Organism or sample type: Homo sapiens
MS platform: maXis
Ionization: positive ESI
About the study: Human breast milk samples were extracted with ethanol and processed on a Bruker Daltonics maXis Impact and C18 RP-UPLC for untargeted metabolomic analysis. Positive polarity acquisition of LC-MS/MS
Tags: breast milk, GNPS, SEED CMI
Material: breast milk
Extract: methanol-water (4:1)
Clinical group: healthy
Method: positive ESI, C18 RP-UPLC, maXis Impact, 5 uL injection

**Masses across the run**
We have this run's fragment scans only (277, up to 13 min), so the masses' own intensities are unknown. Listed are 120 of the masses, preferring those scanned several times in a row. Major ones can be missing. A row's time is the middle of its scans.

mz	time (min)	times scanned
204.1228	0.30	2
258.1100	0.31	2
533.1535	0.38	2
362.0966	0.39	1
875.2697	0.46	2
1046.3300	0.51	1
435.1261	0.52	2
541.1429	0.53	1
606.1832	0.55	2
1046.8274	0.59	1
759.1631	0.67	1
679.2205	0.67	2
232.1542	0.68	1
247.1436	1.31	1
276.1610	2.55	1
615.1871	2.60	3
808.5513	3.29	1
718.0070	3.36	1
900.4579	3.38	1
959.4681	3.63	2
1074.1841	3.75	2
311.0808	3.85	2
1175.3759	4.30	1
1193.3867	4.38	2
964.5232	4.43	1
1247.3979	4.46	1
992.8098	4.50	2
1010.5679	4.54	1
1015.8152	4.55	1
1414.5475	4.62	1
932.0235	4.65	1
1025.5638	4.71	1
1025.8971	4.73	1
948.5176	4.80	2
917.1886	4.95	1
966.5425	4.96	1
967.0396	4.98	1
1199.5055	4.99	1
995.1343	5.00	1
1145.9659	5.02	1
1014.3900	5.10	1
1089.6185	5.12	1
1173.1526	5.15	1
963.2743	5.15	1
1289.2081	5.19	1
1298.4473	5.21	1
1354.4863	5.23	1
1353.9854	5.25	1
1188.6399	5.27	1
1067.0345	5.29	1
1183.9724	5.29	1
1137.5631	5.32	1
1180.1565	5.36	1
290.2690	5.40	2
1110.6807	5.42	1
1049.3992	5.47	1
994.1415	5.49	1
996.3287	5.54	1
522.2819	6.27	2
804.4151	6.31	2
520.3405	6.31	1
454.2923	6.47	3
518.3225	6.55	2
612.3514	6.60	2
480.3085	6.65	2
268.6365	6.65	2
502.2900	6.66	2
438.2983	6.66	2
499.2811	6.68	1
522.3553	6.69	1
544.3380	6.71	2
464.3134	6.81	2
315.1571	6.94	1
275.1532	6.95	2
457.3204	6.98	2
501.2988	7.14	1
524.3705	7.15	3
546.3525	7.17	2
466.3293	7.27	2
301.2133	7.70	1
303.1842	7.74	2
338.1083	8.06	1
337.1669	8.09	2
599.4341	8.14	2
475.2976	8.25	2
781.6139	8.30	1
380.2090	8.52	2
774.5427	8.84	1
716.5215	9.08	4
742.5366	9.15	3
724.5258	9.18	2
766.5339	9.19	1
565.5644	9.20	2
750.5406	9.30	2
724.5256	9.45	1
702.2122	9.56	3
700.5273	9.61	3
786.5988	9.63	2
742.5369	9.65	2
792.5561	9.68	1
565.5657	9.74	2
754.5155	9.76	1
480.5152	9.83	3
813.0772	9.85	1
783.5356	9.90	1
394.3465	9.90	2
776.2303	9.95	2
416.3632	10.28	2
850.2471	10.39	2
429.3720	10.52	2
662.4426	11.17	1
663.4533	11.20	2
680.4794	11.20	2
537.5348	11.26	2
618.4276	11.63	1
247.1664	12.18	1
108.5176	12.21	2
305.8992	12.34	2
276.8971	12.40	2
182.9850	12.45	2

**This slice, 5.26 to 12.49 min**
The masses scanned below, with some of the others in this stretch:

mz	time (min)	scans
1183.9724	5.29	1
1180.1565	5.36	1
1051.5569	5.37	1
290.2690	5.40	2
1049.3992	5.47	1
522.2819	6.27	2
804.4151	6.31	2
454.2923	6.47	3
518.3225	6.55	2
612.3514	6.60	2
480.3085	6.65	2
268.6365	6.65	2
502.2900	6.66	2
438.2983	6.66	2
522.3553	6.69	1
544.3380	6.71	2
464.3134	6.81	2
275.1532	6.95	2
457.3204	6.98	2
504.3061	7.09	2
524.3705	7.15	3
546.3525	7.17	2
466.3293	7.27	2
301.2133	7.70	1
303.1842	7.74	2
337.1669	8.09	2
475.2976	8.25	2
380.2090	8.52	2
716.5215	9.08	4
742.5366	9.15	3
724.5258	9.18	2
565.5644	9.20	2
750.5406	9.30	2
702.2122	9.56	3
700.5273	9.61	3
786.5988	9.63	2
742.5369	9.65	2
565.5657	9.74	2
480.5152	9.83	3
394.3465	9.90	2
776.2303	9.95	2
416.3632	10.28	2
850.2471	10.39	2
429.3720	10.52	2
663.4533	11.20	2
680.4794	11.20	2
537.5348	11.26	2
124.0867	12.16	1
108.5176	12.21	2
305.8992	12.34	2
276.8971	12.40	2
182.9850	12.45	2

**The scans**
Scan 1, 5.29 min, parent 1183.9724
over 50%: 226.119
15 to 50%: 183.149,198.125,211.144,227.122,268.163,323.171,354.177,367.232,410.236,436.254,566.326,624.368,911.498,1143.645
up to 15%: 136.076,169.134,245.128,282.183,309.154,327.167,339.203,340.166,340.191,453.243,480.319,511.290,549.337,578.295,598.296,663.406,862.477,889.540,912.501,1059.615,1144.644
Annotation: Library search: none. No formula scored well. Small ions: 169.134 C9H17N2O+, 136.076 C8H10NO+.

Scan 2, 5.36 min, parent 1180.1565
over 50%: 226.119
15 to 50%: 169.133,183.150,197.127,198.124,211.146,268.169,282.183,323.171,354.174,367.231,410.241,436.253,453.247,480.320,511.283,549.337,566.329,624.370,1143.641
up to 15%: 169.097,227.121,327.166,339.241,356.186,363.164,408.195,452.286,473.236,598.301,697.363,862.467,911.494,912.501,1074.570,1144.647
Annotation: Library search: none. No formula scored well. Small ions: 169.097 C8H13N2O2+.

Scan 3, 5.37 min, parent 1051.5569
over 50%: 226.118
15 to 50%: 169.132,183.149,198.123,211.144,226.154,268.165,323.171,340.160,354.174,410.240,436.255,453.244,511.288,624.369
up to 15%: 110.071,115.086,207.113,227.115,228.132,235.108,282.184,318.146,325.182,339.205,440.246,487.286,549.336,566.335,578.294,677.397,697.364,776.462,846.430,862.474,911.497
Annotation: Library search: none. No formula scored well. Small ions: 115.086 C5H11N2O+, 110.071 C5H8N3+.

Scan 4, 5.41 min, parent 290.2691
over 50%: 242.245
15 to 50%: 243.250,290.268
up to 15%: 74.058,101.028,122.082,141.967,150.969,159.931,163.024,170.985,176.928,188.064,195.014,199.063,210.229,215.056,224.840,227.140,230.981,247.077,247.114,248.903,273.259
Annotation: Ion formula C16H36NO3+; adduct and structure open. A better scan would help confirm this.

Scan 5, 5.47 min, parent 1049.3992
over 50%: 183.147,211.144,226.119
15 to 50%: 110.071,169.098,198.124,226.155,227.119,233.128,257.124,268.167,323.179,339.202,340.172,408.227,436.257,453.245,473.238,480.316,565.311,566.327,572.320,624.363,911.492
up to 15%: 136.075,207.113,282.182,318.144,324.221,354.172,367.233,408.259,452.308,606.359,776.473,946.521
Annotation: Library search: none. No formula scored well. Small ions: 169.098 C8H13N2O2+, 110.071 C5H8N3+.

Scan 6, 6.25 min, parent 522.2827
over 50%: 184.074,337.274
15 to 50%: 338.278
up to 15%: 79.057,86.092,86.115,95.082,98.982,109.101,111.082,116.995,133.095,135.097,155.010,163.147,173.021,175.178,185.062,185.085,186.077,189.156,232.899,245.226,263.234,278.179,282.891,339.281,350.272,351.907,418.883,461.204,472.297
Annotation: A weak lead: LPS 18:2, C24H44NO9P, [M+H]+. (p = 0.62).
Peak formulas, by exact mass:
- m/z 109.101 C8H13+
- m/z 155.010 C3H8O5P+
- m/z 173.021 C3H10O6P+
- m/z 184.074 C5H15NO4P+
- m/z 245.226 C18H29+
- m/z 337.274 C21H37O3+

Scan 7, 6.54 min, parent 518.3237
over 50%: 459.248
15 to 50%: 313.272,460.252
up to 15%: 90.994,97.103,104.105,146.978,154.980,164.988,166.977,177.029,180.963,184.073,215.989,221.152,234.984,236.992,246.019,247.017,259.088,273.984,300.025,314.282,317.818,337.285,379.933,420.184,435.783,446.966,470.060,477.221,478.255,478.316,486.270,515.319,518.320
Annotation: Likely the lipid LPC 16:0 (C24H50NO7P, [M+Na]+). A better scan would help confirm this. (p = 0.71).
Peak formulas, by exact mass:
- m/z 459.248 C21H41NaO7P+ (loss of C3H9N)
- m/z 518.320 C24H50NNaO7P+ precursor

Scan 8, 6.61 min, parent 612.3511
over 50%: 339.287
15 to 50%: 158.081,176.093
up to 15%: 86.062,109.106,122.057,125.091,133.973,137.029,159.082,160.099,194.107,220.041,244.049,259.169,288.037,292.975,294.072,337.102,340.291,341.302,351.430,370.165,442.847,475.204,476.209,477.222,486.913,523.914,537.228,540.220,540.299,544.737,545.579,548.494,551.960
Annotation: Best ion formula, uncertain: C28H55NO11P+. A better scan would help confirm this.

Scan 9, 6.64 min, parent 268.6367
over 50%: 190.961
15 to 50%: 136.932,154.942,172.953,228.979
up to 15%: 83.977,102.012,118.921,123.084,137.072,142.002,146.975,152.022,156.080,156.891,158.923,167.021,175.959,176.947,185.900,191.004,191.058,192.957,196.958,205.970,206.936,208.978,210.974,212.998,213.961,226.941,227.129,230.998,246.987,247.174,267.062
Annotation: Likely inorganic or metal-containing ion. (p = 0.65)

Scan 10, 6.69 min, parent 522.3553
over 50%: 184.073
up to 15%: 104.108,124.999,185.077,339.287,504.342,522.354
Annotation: [M+H]+ of LPC 18:1, C26H52NO7P (rule-based lipid annotation).
Peak formulas, by exact mass:
- m/z 104.108 C5H14NO+
- m/z 124.999 C2H6O4P+
- m/z 184.073 C5H15NO4P+
- m/z 522.354 C26H53NO7P+ precursor

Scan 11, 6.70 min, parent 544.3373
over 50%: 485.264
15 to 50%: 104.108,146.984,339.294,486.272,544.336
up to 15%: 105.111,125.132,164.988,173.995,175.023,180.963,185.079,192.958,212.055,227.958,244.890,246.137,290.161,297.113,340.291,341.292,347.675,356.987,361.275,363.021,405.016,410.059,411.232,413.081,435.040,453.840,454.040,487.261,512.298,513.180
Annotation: Elutes with scan 10, and the two masses fit one molecule, C26H52NO7P, as [M+H]+ there and [M+Na]+ here. That would make the ion C26H52NNaO7P+.
Peak formulas, by exact mass:
- m/z 104.108 C5H14NO+
- m/z 125.132 C9H17+
- m/z 146.984 C4H4O4P+
- m/z 173.995 C5H5NO4P+
- m/z 185.079 C7H14NaO4+
- m/z 485.264 C23H43NaO7P+ (loss of C3H9N)
- m/z 544.336 C26H52NNaO7P+ precursor

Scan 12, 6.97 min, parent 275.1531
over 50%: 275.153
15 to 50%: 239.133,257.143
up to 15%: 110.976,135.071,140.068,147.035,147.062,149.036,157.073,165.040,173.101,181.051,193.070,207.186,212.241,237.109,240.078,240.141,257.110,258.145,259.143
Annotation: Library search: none. No formula scored well. Precursor loses H2O to 257.143, 2 H2O to 239.133.

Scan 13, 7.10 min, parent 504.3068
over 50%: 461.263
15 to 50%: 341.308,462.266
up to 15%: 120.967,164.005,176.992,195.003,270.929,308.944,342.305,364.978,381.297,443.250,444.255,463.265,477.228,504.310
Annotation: Likely the lipid LPE 18:0 (C23H48NO7P, [M+Na]+). A better scan would help confirm this. (p = 0.71).
Peak formulas, by exact mass:
- m/z 195.003 C3H9NaO6P+
- m/z 381.297 C21H42NaO4+
- m/z 461.263 C21H43NaO7P+ (loss of C2H5N)
- m/z 504.310 C23H48NNaO7P+ precursor

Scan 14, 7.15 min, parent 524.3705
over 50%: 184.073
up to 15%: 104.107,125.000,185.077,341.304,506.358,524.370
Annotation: lysophosphatidylcholine; LPC 18:0; C26H54NO7P; [M+H]+.
Peak formulas, by exact mass:
- m/z 104.107 C5H14NO+
- m/z 184.073 C5H15NO4P+
- m/z 341.304 C21H41O3+
- m/z 524.370 C26H55NO7P+ precursor

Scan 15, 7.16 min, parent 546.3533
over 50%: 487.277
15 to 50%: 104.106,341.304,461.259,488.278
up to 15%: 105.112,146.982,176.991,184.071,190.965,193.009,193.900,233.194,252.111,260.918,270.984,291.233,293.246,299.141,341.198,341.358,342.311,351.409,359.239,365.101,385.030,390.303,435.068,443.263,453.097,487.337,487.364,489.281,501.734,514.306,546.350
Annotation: Comes out with scan 14, and together they fit one molecule, C26H54NO7P, as [M+H]+ there and [M+Na]+ here. A weak lead: LPC 18:0, C26H54NO7P, [M+Na]+. (p = 0.50).
Peak formulas, by exact mass:
- m/z 104.106 C5H14NO+
- m/z 146.982 C2H5NaO4P+
- m/z 293.246 C17H34NaO2+
- m/z 341.304 C21H41O3+
- m/z 487.277 C23H45NaO7P+ (loss of C3H9N)
- m/z 546.350 C26H54NNaO7P+ precursor

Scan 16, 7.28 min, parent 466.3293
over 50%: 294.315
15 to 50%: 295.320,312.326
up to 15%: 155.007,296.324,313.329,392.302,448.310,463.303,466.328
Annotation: Likely the lipid LPE O-18:1 (C23H48NO6P, [M+H]+). A better scan would help confirm this. (p = 0.71).
Peak formulas, by exact mass:
- m/z 294.315 C20H40N+
- m/z 312.326 C20H42NO+
- m/z 466.328 C23H49NO6P+ precursor

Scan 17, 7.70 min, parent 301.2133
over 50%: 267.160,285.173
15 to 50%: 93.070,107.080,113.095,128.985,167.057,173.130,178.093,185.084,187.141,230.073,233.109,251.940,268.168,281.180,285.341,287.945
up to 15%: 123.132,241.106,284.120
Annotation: Best ion formula, uncertain: C18H30NaO2+. A better scan would help confirm this. Some main peaks are unassigned, so the spectrum may be mixed.

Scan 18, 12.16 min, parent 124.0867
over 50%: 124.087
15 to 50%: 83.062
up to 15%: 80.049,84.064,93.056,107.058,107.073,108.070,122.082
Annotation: Ion formula C6H10N3+; adduct and structure open. A better scan would help confirm this.

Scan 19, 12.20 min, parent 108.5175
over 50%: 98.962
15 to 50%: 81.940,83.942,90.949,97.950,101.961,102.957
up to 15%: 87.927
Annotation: Likely inorganic or metal-containing ion. (p = 0.80)

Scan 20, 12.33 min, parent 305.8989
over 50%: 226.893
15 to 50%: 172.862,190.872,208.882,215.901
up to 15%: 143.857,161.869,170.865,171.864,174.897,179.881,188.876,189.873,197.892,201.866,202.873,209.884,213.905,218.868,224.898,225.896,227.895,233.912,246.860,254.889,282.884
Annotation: Likely inorganic or metal-containing ion. (p = 0.80)

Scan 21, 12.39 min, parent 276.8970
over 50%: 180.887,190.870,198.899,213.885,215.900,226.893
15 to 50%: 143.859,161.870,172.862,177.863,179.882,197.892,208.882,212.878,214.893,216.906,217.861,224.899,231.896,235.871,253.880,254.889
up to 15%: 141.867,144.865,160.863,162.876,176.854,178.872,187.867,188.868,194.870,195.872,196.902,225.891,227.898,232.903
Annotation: Likely inorganic or metal-containing ion. (p = 0.80)

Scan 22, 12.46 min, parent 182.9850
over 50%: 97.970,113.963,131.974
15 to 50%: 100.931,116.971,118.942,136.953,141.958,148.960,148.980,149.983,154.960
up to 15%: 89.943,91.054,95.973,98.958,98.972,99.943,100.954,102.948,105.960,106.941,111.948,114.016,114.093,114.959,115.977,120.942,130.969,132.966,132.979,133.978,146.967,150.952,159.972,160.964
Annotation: Likely inorganic or metal-containing ion. (p = 0.80)

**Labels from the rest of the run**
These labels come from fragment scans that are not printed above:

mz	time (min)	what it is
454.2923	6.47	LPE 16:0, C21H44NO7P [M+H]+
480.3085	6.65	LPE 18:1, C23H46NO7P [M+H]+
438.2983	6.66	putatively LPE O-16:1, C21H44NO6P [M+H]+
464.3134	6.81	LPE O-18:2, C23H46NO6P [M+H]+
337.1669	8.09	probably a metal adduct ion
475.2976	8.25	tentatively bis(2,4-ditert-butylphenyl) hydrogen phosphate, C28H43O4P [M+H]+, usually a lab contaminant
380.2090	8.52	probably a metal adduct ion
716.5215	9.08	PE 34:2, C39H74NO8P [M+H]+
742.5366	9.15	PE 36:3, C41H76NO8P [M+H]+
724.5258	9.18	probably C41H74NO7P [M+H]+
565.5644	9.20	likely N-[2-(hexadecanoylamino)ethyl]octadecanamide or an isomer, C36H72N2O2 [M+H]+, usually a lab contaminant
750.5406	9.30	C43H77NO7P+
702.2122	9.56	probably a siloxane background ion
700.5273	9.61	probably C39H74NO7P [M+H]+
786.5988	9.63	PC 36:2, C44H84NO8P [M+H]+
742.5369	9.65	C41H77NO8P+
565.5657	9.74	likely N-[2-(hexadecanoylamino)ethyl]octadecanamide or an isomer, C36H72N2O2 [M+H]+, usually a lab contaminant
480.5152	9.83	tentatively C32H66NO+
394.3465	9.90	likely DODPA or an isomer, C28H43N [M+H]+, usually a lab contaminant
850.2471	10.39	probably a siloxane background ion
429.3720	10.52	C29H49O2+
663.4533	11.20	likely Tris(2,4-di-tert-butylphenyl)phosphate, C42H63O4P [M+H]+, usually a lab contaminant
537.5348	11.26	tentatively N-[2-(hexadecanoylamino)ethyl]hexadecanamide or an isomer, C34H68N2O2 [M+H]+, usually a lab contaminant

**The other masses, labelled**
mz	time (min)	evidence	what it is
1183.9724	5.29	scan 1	unknown
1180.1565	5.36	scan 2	unknown
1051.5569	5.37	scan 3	unknown
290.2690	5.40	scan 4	probably C16H36NO3+
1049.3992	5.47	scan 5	unknown
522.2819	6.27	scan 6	tentatively LPS 18:2, C24H44NO9P [M+H]+
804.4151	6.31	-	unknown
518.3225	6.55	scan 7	likely LPC 16:0, C24H50NO7P [M+Na]+
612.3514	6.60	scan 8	tentatively C28H55NO11P+
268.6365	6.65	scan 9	probably an inorganic or metal-containing ion
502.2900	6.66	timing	probably [M+Na]+ of the molecule that gives 480.3085 (LPE 18:1)
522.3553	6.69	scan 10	LPC 18:1, C26H52NO7P [M+H]+
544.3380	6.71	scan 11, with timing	probably [M+Na]+ of the molecule that gives 522.3553 (LPC 18:1)
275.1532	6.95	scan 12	unknown
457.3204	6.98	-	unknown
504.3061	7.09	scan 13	likely LPE 18:0, C23H48NO7P [M+Na]+
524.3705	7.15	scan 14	LPC 18:0, C26H54NO7P [M+H]+
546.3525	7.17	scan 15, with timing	probably [M+Na]+ of the molecule that gives 524.3705 (LPC 18:0)
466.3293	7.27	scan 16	likely LPE O-18:1, C23H48NO6P [M+H]+
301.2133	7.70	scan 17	tentatively C18H30NaO2+ (the spectrum may be mixed)
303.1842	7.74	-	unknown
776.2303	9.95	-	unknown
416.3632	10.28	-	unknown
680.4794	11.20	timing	probably [M+NH4]+ of the molecule that gives 663.4533 (likely Tris(2,4-di-tert-butylphenyl)phosphate), usually a lab contaminant
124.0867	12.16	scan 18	probably C6H10N3+
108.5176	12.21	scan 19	probably an inorganic or metal-containing ion
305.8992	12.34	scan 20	probably an inorganic or metal-containing ion
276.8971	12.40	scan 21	probably an inorganic or metal-containing ion
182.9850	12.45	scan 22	probably an inorganic or metal-containing ion

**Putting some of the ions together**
- At 6.65 min, 2 masses probably come from one molecule, LPE 18:1 (C23H46NO7P): 480.3085 [M+H]+ and 502.2900 [M+Na]+.
- At 6.69 min, 2 masses probably come from one molecule, LPC 18:1 (C26H52NO7P): 522.3553 [M+H]+ and 544.3380 [M+Na]+.
- At 7.15 min, 2 masses probably come from one molecule, LPC 18:0 (C26H54NO7P): 524.3705 [M+H]+ and 546.3525 [M+Na]+.
- At 11.20 min, 2 masses probably come from one molecule, likely Tris(2,4-di-tert-butylphenyl)phosphate (C42H63O4P), usually a lab contaminant: 663.4533 [M+H]+ and 680.4794 [M+NH4]+.